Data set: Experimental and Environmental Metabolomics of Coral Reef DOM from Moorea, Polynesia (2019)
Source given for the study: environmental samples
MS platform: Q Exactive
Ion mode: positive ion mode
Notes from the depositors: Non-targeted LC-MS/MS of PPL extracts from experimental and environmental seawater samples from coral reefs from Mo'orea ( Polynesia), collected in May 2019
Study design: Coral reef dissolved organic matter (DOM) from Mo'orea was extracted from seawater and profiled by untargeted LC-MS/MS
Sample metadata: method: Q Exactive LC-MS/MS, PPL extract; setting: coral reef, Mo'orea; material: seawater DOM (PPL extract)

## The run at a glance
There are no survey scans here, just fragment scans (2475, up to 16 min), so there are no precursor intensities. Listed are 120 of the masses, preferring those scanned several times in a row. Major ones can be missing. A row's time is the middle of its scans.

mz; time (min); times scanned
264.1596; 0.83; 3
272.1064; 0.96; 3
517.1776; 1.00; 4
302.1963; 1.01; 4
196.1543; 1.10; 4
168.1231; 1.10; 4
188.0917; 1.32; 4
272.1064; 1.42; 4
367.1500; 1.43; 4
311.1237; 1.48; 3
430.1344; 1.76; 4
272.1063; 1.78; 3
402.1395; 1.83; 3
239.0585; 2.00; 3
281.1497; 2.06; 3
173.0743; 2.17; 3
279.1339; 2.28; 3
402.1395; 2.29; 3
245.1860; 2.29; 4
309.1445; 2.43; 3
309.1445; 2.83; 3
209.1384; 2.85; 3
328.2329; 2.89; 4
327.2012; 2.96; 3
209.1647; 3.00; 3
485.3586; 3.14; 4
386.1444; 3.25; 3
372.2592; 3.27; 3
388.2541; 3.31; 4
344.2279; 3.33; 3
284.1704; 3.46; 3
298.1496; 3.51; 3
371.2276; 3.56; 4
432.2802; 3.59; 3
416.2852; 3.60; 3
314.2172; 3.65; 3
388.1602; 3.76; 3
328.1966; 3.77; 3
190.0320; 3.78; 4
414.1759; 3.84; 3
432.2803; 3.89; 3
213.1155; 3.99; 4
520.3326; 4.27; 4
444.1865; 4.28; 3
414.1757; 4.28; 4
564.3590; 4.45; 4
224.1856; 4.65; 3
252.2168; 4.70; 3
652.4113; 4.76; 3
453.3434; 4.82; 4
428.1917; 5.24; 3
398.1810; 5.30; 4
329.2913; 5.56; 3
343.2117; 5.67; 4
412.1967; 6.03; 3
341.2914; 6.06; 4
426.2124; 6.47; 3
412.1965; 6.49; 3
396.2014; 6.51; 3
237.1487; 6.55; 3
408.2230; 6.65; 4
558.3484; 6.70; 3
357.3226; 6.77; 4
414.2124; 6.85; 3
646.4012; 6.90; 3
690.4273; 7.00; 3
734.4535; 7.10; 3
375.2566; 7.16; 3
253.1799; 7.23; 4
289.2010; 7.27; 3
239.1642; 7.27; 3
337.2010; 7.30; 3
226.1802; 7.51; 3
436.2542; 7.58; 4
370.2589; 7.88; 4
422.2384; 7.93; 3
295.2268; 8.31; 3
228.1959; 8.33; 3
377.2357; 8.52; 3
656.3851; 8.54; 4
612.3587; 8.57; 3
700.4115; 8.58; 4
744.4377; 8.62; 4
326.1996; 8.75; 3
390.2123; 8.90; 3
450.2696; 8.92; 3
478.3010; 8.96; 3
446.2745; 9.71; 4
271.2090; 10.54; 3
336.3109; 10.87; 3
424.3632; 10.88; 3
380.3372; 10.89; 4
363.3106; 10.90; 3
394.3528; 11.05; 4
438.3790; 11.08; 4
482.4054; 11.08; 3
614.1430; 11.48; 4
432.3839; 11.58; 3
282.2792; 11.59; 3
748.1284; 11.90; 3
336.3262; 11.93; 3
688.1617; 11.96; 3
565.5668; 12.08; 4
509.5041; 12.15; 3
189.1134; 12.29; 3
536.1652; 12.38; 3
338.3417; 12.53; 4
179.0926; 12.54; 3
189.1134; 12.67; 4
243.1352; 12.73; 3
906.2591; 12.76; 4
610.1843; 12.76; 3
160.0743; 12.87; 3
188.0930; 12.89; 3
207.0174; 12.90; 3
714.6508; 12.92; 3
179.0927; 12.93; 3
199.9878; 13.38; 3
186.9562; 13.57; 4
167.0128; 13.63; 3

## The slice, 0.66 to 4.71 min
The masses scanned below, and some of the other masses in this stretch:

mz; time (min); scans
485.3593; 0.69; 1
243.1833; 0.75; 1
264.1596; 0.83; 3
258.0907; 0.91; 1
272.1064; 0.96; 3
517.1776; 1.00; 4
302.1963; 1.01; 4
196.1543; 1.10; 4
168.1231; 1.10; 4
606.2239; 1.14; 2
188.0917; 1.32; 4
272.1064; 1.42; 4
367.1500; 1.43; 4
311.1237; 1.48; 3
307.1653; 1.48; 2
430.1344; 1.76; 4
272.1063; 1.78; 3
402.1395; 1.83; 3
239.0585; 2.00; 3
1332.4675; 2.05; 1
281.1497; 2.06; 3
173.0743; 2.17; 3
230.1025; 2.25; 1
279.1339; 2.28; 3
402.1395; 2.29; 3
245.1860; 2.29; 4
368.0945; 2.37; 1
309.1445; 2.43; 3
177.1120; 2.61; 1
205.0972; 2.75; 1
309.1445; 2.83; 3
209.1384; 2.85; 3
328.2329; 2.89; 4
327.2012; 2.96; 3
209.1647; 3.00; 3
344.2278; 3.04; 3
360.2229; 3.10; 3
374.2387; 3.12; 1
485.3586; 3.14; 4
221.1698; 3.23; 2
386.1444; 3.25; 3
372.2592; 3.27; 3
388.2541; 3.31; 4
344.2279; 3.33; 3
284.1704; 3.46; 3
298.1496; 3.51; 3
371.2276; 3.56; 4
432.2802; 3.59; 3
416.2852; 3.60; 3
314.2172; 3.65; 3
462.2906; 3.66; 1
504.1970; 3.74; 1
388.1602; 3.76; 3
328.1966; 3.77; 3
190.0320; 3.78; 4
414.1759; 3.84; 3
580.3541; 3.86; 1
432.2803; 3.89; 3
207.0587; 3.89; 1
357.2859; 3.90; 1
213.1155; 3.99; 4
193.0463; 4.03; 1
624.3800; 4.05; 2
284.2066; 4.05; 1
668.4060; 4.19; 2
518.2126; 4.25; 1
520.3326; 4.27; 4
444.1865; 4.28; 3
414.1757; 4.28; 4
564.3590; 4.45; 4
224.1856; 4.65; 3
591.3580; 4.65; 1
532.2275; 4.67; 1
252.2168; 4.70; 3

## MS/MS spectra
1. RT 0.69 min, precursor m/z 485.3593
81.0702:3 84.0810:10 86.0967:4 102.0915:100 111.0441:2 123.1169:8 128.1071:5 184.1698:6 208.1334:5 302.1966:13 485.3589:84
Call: Tentatively CC1(C)CC(OC(=O)CCC(=O)OC2CC(C)(C)N(CCO)C(C)(C)C2)CC(C)(C)N1CCO or a related isomer (C26H48N2O6, [M+H]+). Estimated probability 0.52.
Ranked candidates for C26H48N2O6 [M+H]+:
  CC1(C)CC(OC(=O)CCC(=O)OC2CC(C)(C)N(CCO)C(C)(C)C2)CC(C)(C)N1CCO 0.41
  CCON1C(C)(C)CC(OC(=O)CCC(=O)OC2CC(C)(C)N(OCC)C(C)(C)C2)CC1(C)C 0.04
  none of these 0.55
Assigned peaks:
  m/z 84.0810 C5H10N+
  m/z 102.0915 C5H12NO+
  m/z 123.1169 C9H15+
  m/z 128.1071 C7H14NO+
  m/z 184.1698 C11H22NO+
  m/z 208.1334 C12H18NO2+
  m/z 302.1966 C15H28NO5+
  m/z 485.3589 C26H49N2O6+ (precursor)

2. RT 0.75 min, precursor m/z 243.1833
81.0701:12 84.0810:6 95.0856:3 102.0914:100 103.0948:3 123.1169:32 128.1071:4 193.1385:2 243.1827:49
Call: By mass alone: 123.1169 C9H15+, 102.0914 C5H12NO+, 84.0810 C5H10N+, 81.0701 C6H9+.

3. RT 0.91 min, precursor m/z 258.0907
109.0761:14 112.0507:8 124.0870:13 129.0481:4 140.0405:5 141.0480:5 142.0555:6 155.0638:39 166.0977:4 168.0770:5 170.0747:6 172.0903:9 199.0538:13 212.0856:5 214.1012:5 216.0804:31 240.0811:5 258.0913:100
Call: C10H16N3O3S+; most likely C10H15N3O3S as [M+H]+. No structure assigned. Estimated probability 0.98.
Assigned peaks:
  m/z 109.0761 C6H9N2+
  m/z 112.0507 C4H6N3O+
  m/z 124.0870 C6H10N3+
  m/z 129.0481 C5H9N2S+
  m/z 140.0405 C6H8N2S+•
  m/z 141.0480 C6H9N2S+
  m/z 155.0638 C7H11N2S+
  m/z 166.0977 C8H12N3O+ (loss of C2H4O2S)
  m/z 168.0770 C7H10N3O2+ (loss of C3H6OS)
  m/z 170.0747 C7H12N3S+ (loss of C3H4O3)
  m/z 172.0903 C7H14N3S+ (loss of C3H2O3)
  m/z 199.0538 C8H11N2O2S+ (loss of C2H5NO)
  m/z 212.0856 C9H14N3OS+ (loss of CH2O2)
  m/z 214.1012 C9H16N3OS+ (loss of CO2)
  m/z 216.0804 C8H14N3O2S+ (loss of C2H2O)
  m/z 240.0811 C10H14N3O2S+ (loss of H2O)
  m/z 258.0913 C10H16N3O3S+ (precursor)

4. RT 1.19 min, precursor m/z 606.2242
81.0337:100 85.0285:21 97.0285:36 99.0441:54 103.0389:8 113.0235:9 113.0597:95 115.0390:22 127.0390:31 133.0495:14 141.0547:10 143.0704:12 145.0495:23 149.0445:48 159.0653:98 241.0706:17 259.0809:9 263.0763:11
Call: Tentative composition C22H40NO18+. Estimated probability 0.89.
Assigned peaks:
  m/z 81.0337 C5H5O+
  m/z 85.0285 C4H5O2+
  m/z 97.0285 C5H5O2+
  m/z 99.0441 C5H7O2+
  m/z 103.0389 C4H7O3+
  m/z 113.0235 C5H5O3+
  m/z 113.0597 C6H9O2+
  m/z 115.0390 C5H7O3+
  m/z 127.0390 C6H7O3+
  m/z 133.0495 C5H9O4+
  m/z 141.0547 C7H9O3+
  m/z 143.0704 C7H11O3+
  m/z 145.0495 C6H9O4+
  m/z 149.0445 C5H9O5+
  m/z 159.0653 C7H11O4+
  m/z 241.0706 C11H13O6+
  m/z 259.0809 C11H15O7+
  m/z 263.0763 C10H15O8+

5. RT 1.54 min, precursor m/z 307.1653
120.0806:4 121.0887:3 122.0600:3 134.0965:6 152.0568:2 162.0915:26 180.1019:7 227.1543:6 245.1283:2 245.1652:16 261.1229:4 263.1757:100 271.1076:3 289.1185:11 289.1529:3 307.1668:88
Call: Tentative composition C16H23N2O4+. This spectrum alone may not be enough to confirm it. Estimated probability 0.61.
Assigned peaks:
  m/z 134.0965 C9H12N+
  m/z 162.0915 C10H12NO+
  m/z 180.1019 C10H14NO2+
  m/z 227.1543 C15H19N2+ (loss of CH4O4)
  m/z 245.1652 C15H21N2O+ (loss of CH2O3)
  m/z 263.1757 C15H23N2O2+ (loss of CO2)
  m/z 307.1668 C16H23N2O4+ (precursor)

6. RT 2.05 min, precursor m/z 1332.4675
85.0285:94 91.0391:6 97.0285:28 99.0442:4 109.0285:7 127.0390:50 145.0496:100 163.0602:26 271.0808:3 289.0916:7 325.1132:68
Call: By mass alone: 163.0602 C6H11O5+, 145.0496 C6H9O4+, 127.0390 C6H7O3+, 109.0285 C6H5O2+, 97.0285 C5H5O2+, 91.0391 C3H7O3+, 85.0285 C4H5O2+. Commonly read as 163.0602 (hexose oxonium), though other structures fit.

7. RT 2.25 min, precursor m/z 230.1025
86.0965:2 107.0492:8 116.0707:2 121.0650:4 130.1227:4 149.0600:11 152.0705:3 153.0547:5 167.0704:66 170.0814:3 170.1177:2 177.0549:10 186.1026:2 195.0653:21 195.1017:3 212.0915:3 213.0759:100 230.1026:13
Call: The ion is C10H16NO5+. Estimated probability 1.00.
Assigned peaks:
  m/z 107.0492 C7H7O+
  m/z 130.1227 C7H16NO+ (loss of C3O4)
  m/z 149.0600 C9H9O2+
  m/z 153.0547 C8H9O3+ (loss of C2H7NO2)
  m/z 167.0704 C9H11O3+ (loss of CH5NO2)
  m/z 177.0549 C10H9O3+ (loss of 2 H2O + NH3)
  m/z 195.0653 C10H11O4+ (loss of H2O + NH3)
  m/z 213.0759 C10H13O5+ (loss of NH3)
  m/z 230.1026 C10H16NO5+ (precursor)

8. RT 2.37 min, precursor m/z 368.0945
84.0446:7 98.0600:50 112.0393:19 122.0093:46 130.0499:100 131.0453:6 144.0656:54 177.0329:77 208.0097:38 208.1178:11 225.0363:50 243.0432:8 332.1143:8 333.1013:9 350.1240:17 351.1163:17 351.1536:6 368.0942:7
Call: C12H22N3O6S2+; most likely C12H21N3O6S2 as [M+H]+. No structure assigned. Estimated probability 0.94. Class: Carboxylic acids and derivatives.
Ranked candidates for C12H21N3O6S2 [M+H]+:
  CNC(CCC(=O)NC(CSSC)C(=O)NCC(=O)O)C(=O)O (in silico) 0.21
  none of these 0.79
Assigned peaks:
  m/z 84.0446 C4H6NO+
  m/z 98.0600 C5H8NO+
  m/z 112.0393 C5H6NO2+
  m/z 130.0499 C5H8NO3+
  m/z 131.0453 C4H7N2O3+
  m/z 144.0656 C6H10NO3+
  m/z 177.0329 C5H9N2O3S+
  m/z 208.0097 C6H10NO3S2+
  m/z 208.1178 C8H18NO5+
  m/z 225.0363 C6H13N2O3S2+
  m/z 243.0432 C9H11N2O4S+
  m/z 368.0942 C12H22N3O6S2+ (precursor)

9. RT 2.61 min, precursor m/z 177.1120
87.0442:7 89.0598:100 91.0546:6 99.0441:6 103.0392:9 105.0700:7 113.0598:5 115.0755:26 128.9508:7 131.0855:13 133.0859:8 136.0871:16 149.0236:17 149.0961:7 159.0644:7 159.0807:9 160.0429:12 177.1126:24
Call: The ion is C8H17O4+. Estimated probability 0.99.
Assigned peaks:
  m/z 87.0442 C4H7O2+ (loss of C4H10O2)
  m/z 89.0598 C4H9O2+ (loss of C4H8O2)
  m/z 91.0546 C7H7+
  m/z 99.0441 C5H7O2+
  m/z 103.0392 C4H7O3+ (loss of C4H10O)
  m/z 105.0700 C8H9+
  m/z 113.0598 C6H9O2+
  m/z 115.0755 C6H11O2+ (loss of C2H6O2)
  m/z 133.0859 C6H13O3+ (loss of C2H4O)
  m/z 177.1126 C8H17O4+ (precursor)

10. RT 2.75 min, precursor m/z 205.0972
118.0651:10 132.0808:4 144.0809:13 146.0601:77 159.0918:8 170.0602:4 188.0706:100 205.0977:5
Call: Level 2: Tryptophan | C11H12N2O2 | [M+H]+ | O=C(O)C(N)Cc1c[nH]c2ccccc12 The spectrum does not separate it from O=C(O)CNCc1c[nH]c2ccccc12.
Assigned peaks:
  m/z 118.0651 C8H8N+ (loss of C3H5NO2)
  m/z 132.0808 C9H10N+ (loss of C2H3NO2)
  m/z 144.0809 C10H10N+ (loss of CH3NO2)
  m/z 146.0601 C9H8NO+ (loss of C2H5NO)
  m/z 159.0918 C10H11N2+ (loss of CH2O2)
  m/z 170.0602 C11H8NO+ (loss of H2O + NH3)
  m/z 188.0706 C11H10NO2+ (loss of NH3)
  m/z 205.0977 C11H13N2O2+ (precursor)

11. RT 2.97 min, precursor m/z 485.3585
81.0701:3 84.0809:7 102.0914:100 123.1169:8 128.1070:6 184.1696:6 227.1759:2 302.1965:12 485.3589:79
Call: Tentatively CC1(C)CC(OC(=O)CCC(=O)OC2CC(C)(C)N(CCO)C(C)(C)C2)CC(C)(C)N1CCO (C26H48N2O6, [M+H]+). Estimated probability 0.58.
Ranked candidates for C26H48N2O6 [M+H]+:
  CC1(C)CC(OC(=O)CCC(=O)OC2CC(C)(C)N(CCO)C(C)(C)C2)CC(C)(C)N1CCO 0.58
  CCON1C(C)(C)CC(OC(=O)CCC(=O)OC2CC(C)(C)N(OCC)C(C)(C)C2)CC1(C)C 0.04
  none of these 0.38
Assigned peaks:
  m/z 84.0809 C5H10N+
  m/z 102.0914 C5H12NO+
  m/z 123.1169 C9H15+
  m/z 128.1070 C7H14NO+
  m/z 184.1696 C11H22NO+
  m/z 302.1965 C15H28NO5+
  m/z 485.3589 C26H49N2O6+ (precursor)

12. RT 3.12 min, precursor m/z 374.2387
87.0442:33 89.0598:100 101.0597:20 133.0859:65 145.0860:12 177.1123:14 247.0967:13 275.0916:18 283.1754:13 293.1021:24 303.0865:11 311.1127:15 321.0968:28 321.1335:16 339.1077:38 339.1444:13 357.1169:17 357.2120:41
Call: C15H36NO9+; most likely C15H32O9 as [M+NH4]+. No structure assigned. Estimated probability 0.96.
Assigned peaks:
  m/z 87.0442 C4H7O2+
  m/z 89.0598 C4H9O2+
  m/z 101.0597 C5H9O2+
  m/z 133.0859 C6H13O3+
  m/z 145.0860 C7H13O3+
  m/z 177.1123 C8H17O4+
  m/z 283.1754 C12H27O7+ (loss of C3H9NO2)
  m/z 357.2120 C15H33O9+ (loss of NH3)

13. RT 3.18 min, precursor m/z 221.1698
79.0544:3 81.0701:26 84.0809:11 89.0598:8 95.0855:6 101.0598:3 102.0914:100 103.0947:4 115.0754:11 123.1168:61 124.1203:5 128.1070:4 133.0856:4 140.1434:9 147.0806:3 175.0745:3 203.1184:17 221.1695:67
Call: By mass alone: 102.0914 C5H12NO+.

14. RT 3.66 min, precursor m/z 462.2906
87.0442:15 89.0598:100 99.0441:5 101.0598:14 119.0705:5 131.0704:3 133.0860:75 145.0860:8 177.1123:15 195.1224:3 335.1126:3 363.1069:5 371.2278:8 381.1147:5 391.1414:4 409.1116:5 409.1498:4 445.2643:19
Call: C19H44NO11+; most likely C19H40O11 as [M+NH4]+. No structure assigned. Estimated probability 0.98.
Assigned peaks:
  m/z 87.0442 C4H7O2+
  m/z 89.0598 C4H9O2+
  m/z 99.0441 C5H7O2+
  m/z 101.0598 C5H9O2+
  m/z 119.0705 C5H11O3+
  m/z 133.0860 C6H13O3+
  m/z 145.0860 C7H13O3+
  m/z 177.1123 C8H17O4+
  m/z 371.2278 C16H35O9+ (loss of C3H9NO2)
  m/z 445.2643 C19H41O11+ (loss of NH3)

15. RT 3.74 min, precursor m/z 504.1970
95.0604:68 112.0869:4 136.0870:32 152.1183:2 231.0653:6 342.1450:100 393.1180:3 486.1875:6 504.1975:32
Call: Precursor loses C6H10O5 to 342.1450. By mass alone: 136.0870 C7H10N3+, 95.0604 C5H7N2+. Ranked ion formulas (unconfirmed): C24H30N3O9+ 0.38.

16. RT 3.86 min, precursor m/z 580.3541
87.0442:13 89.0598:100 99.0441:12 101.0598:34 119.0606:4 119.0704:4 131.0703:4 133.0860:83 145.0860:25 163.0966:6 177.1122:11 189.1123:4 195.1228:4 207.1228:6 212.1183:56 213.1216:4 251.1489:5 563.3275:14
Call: C24H54NO14+; most likely C24H50O14 as [M+NH4]+. No structure assigned. Estimated probability 0.96.
Ranked candidates for C24H50O14 [M+NH4]+:
  OCCOCCOCCOCCOCC(O)COCCOCC(O)COCCOCCOCCOCCO (in silico) 0.12
  none of these 0.88
Assigned peaks:
  m/z 87.0442 C4H7O2+
  m/z 89.0598 C4H9O2+
  m/z 99.0441 C5H7O2+
  m/z 101.0598 C5H9O2+
  m/z 119.0704 C5H11O3+
  m/z 133.0860 C6H13O3+
  m/z 145.0860 C7H13O3+
  m/z 163.0966 C7H15O4+
  m/z 177.1122 C8H17O4+
  m/z 189.1123 C9H17O4+
  m/z 207.1228 C9H19O5+
  m/z 251.1489 C11H23O6+
  m/z 563.3275 C24H51O14+ (loss of NH3)

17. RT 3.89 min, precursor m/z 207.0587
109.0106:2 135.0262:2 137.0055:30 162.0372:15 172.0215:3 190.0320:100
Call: The ion is C10H11N2OS+. Estimated probability 1.00.
Assigned peaks:
  m/z 137.0055 C7H5OS+ (loss of C3H6N2)
  m/z 162.0372 C9H8NS+ (loss of CH3NO)
  m/z 190.0320 C10H8NOS+ (loss of NH3)

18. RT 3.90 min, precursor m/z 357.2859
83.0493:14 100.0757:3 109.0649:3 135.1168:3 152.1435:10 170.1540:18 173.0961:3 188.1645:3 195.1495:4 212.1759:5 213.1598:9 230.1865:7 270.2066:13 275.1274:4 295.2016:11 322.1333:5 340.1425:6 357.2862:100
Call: Tentative composition C18H37N4O3+. A better scan would help confirm this. Estimated probability 0.89.
Ranked candidates:
  O=C1CCCCCNC(=O)CCCCCNC(=O)CCCCCN1 as [M+NH4]+ 0.18
  NCCCCCC(=O)NCCCCCC(=O)NCCCCCC(N)=O as [M+H]+ (in silico) 0.04
  none of these 0.78
Assigned peaks:
  m/z 83.0493 C5H7O+
  m/z 100.0757 C5H10NO+
  m/z 109.0649 C7H9O+
  m/z 135.1168 C10H15+
  m/z 152.1435 C10H18N+
  m/z 170.1540 C10H20NO+
  m/z 173.0961 C12H13O+
  m/z 188.1645 C10H22NO2+
  m/z 195.1495 C11H19N2O+
  m/z 212.1759 C11H22N3O+
  m/z 213.1598 C11H21N2O2+
  m/z 230.1865 C11H24N3O2+
  m/z 270.2066 C15H28NO3+ (loss of C3H9N3)
  m/z 357.2862 C18H37N4O3+ (precursor)

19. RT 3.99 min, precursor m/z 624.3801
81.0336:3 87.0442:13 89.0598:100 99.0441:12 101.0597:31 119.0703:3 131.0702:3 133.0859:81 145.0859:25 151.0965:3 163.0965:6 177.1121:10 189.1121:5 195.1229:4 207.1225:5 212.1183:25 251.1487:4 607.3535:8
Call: C26H58NO15+; most likely C26H54O15 as [M+NH4]+. No structure assigned. Estimated probability 0.96.
Assigned peaks:
  m/z 87.0442 C4H7O2+
  m/z 89.0598 C4H9O2+
  m/z 99.0441 C5H7O2+
  m/z 101.0597 C5H9O2+
  m/z 133.0859 C6H13O3+
  m/z 145.0859 C7H13O3+
  m/z 163.0965 C7H15O4+
  m/z 177.1121 C8H17O4+
  m/z 189.1121 C9H17O4+
  m/z 207.1225 C9H19O5+
  m/z 251.1487 C11H23O6+
  m/z 607.3535 C26H55O15+ (loss of NH3)

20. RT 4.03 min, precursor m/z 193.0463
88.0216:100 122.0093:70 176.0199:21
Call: [M+H]+ of C6H12N2OS2, probably (3-amino-3-oxopropyl) N,N-dimethylcarbamodithioate, CN(C)C(=S)SCCC(N)=O. Estimated probability 0.72.
Ranked candidates for C6H12N2OS2 [M+H]+:
  (3-amino-3-oxopropyl) N,N-dimethylcarbamodithioate, CN(C)C(=S)SCCC(N)=O 0.72
  none of these 0.28
Assigned peaks:
  m/z 88.0216 C3H6NS+
  m/z 122.0093 C3H8NS2+ (loss of C3H5NO)
  m/z 176.0199 C6H10NOS2+ (loss of NH3)

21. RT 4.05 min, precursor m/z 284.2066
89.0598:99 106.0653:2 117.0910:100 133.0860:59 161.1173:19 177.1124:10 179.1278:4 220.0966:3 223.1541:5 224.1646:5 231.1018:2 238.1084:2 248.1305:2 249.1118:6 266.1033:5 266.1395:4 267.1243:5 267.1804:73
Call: Tentatively 3,6,9,12,15-Pentaoxaheptadecan-1-ol, CCOCCOCCOCCOCCOCCO or a related isomer (C12H26O6, [M+NH4]+). Estimated probability 0.51.
Ranked candidates for C12H26O6 [M+NH4]+:
  3,6,9,12,15-Pentaoxaheptadecan-1-ol, CCOCCOCCOCCOCCOCCO 0.34
  none of these 0.66
Assigned peaks:
  m/z 89.0598 C4H9O2+
  m/z 117.0910 C6H13O2+
  m/z 133.0860 C6H13O3+
  m/z 223.1541 C10H23O5+ (loss of C2H7NO)
  m/z 267.1804 C12H27O6+ (loss of NH3)

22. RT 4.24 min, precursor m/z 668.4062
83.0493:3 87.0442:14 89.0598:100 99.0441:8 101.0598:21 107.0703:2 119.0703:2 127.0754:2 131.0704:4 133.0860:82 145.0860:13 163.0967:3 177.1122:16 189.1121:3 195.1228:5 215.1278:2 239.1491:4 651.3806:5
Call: C28H62NO16+; most likely C28H58O16 as [M+NH4]+. No structure assigned. Estimated probability 0.96.
Assigned peaks:
  m/z 87.0442 C4H7O2+
  m/z 89.0598 C4H9O2+
  m/z 99.0441 C5H7O2+
  m/z 101.0598 C5H9O2+
  m/z 133.0860 C6H13O3+
  m/z 145.0860 C7H13O3+
  m/z 177.1122 C8H17O4+
  m/z 195.1228 C8H19O5+
  m/z 651.3806 C28H59O16+ (loss of NH3)

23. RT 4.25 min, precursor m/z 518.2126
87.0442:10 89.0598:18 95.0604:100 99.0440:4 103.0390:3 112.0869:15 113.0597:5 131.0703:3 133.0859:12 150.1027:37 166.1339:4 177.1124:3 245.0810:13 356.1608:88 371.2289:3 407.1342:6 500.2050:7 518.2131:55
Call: Tentative composition C25H32N3O9+. Estimated probability 0.52.
Assigned peaks:
  m/z 87.0442 C4H7O2+
  m/z 89.0598 C4H9O2+
  m/z 95.0604 C5H7N2+
  m/z 112.0869 C5H10N3+
  m/z 113.0597 C6H9O2+
  m/z 133.0859 C6H13O3+
  m/z 150.1027 C8H12N3+
  m/z 245.0810 C14H13O4+
  m/z 356.1608 C19H22N3O4+
  m/z 407.1342 C20H23O9+
  m/z 518.2131 C25H32N3O9+ (precursor)

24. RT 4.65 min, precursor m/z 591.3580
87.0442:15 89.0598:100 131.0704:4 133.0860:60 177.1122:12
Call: Level 2: HO-PEG13-OH | C26H54O14 | [M+H]+ | OCCOCCOCCOCCOCCOCCOCCOCCOCCOCCOCCOCCOCCO.
Assigned peaks:
  m/z 87.0442 C4H7O2+
  m/z 89.0598 C4H9O2+ (*CCOCCO)
  m/z 131.0704 C6H11O3+
  m/z 133.0860 C6H13O3+ (*CCOCCOCCO)
  m/z 177.1122 C8H17O4+ (*CCOCCOCCOCCO)

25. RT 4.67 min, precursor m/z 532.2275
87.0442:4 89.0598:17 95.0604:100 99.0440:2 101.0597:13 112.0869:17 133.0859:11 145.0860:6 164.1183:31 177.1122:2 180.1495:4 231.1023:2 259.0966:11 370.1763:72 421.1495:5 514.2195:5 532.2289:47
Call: By mass alone: 164.1183 C9H14N3+, 145.0860 C7H13O3+, 133.0859 C6H13O3+, 112.0869 C5H10N3+, 101.0597 C5H9O2+, 95.0604 C5H7N2+, 89.0598 C4H9O2+. Commonly read as 89.0598 (polyethylene glycol unit), though other structures fit.

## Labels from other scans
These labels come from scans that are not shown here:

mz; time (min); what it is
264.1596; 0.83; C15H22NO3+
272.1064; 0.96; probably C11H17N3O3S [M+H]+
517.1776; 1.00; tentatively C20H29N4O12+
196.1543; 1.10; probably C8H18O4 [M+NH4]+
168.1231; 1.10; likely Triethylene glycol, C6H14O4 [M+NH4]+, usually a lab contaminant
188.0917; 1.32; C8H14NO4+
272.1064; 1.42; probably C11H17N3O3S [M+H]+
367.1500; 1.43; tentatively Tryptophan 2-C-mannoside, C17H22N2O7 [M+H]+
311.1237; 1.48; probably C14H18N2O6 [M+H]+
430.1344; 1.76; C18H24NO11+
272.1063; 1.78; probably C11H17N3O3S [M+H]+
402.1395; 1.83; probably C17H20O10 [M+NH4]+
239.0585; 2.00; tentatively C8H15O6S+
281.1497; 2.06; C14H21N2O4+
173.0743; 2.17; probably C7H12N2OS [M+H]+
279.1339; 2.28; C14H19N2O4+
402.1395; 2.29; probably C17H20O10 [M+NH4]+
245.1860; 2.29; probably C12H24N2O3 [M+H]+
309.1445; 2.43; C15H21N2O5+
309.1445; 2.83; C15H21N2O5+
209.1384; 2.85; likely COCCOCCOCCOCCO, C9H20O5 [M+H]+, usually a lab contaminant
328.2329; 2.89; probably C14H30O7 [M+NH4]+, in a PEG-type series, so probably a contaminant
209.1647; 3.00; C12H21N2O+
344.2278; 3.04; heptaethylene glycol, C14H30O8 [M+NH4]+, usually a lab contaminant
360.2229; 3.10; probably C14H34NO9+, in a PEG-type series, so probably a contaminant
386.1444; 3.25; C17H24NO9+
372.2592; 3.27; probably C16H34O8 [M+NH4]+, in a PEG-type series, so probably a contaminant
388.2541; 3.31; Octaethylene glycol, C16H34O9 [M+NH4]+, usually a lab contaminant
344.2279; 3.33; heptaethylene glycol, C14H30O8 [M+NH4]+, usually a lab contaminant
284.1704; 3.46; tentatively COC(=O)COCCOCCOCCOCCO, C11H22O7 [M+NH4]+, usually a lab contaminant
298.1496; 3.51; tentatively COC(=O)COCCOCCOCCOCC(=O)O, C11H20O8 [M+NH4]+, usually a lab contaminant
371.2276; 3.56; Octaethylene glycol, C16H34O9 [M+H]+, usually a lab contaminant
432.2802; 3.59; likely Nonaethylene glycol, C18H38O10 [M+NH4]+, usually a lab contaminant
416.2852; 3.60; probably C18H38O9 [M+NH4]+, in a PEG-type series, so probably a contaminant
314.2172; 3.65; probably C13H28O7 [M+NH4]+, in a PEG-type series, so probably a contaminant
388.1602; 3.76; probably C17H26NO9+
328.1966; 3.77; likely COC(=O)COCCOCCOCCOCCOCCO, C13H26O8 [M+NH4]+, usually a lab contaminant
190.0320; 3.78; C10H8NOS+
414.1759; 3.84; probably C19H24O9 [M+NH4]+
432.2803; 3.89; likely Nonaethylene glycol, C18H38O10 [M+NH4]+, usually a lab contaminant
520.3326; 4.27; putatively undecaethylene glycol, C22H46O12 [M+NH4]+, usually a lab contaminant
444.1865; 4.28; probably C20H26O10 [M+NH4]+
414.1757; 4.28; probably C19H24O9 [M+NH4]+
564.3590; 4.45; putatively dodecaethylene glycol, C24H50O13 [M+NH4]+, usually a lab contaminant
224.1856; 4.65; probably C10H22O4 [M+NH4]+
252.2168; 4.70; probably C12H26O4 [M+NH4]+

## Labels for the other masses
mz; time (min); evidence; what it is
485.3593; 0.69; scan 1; tentatively CC1(C)CC(OC(=O)CCC(=O)OC2CC(C)(C)N(CCO)C(C)(C)C2)CC(C)(C)N1CCO or an isomer, C26H48N2O6 [M+H]+, usually a lab contaminant
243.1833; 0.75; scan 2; no label
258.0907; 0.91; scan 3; probably C10H15N3O3S [M+H]+
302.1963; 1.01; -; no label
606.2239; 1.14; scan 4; tentatively C22H40NO18+
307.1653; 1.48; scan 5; tentatively C16H23N2O4+
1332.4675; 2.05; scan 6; no label
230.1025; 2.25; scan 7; C10H16NO5+
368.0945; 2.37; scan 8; probably C12H21N3O6S2 [M+H]+
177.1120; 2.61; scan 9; C8H17O4+
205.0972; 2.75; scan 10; putatively Tryptophan or an isomer, C11H12N2O2 [M+H]+
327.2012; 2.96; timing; probably [M+H]+ of the molecule that gives 344.2278 (heptaethylene glycol), usually a lab contaminant
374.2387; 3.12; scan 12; probably C15H32O9 [M+NH4]+, in a PEG-type series, so probably a contaminant
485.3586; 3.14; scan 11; tentatively CC1(C)CC(OC(=O)CCC(=O)OC2CC(C)(C)N(CCO)C(C)(C)C2)CC(C)(C)N1CCO, C26H48N2O6 [M+H]+, usually a lab contaminant
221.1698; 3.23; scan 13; no label
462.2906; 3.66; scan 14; probably C19H40O11 [M+NH4]+, in a PEG-type series, so probably a contaminant
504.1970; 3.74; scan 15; no label
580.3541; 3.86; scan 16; probably C24H50O14 [M+NH4]+, in a PEG-type series, so probably a contaminant
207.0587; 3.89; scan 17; C10H11N2OS+
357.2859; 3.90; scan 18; tentatively C18H37N4O3+
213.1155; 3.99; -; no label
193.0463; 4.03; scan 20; likely (3-amino-3-oxopropyl) N,N-dimethylcarbamodithioate, C6H12N2OS2 [M+H]+, usually a lab contaminant
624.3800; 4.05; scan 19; probably C26H54O15 [M+NH4]+, in a PEG-type series, so probably a contaminant
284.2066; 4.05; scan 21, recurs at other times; tentatively 3,6,9,12,15-Pentaoxaheptadecan-1-ol or an isomer, C12H26O6 [M+NH4]+, usually a lab contaminant (perhaps background, or a peak's tail)
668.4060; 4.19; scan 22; probably C28H58O16 [M+NH4]+, in a PEG-type series, so probably a contaminant
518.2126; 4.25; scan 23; tentatively C25H32N3O9+
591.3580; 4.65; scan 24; putatively HO-PEG13-OH, C26H54O14 [M+H]+, usually a lab contaminant
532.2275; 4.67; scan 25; no label

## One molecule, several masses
- At 3.04 min, 2 masses probably come from one molecule, heptaethylene glycol (C14H30O8), usually a lab contaminant: 344.2278 [M+NH4]+ and 327.2012 [M+H]+.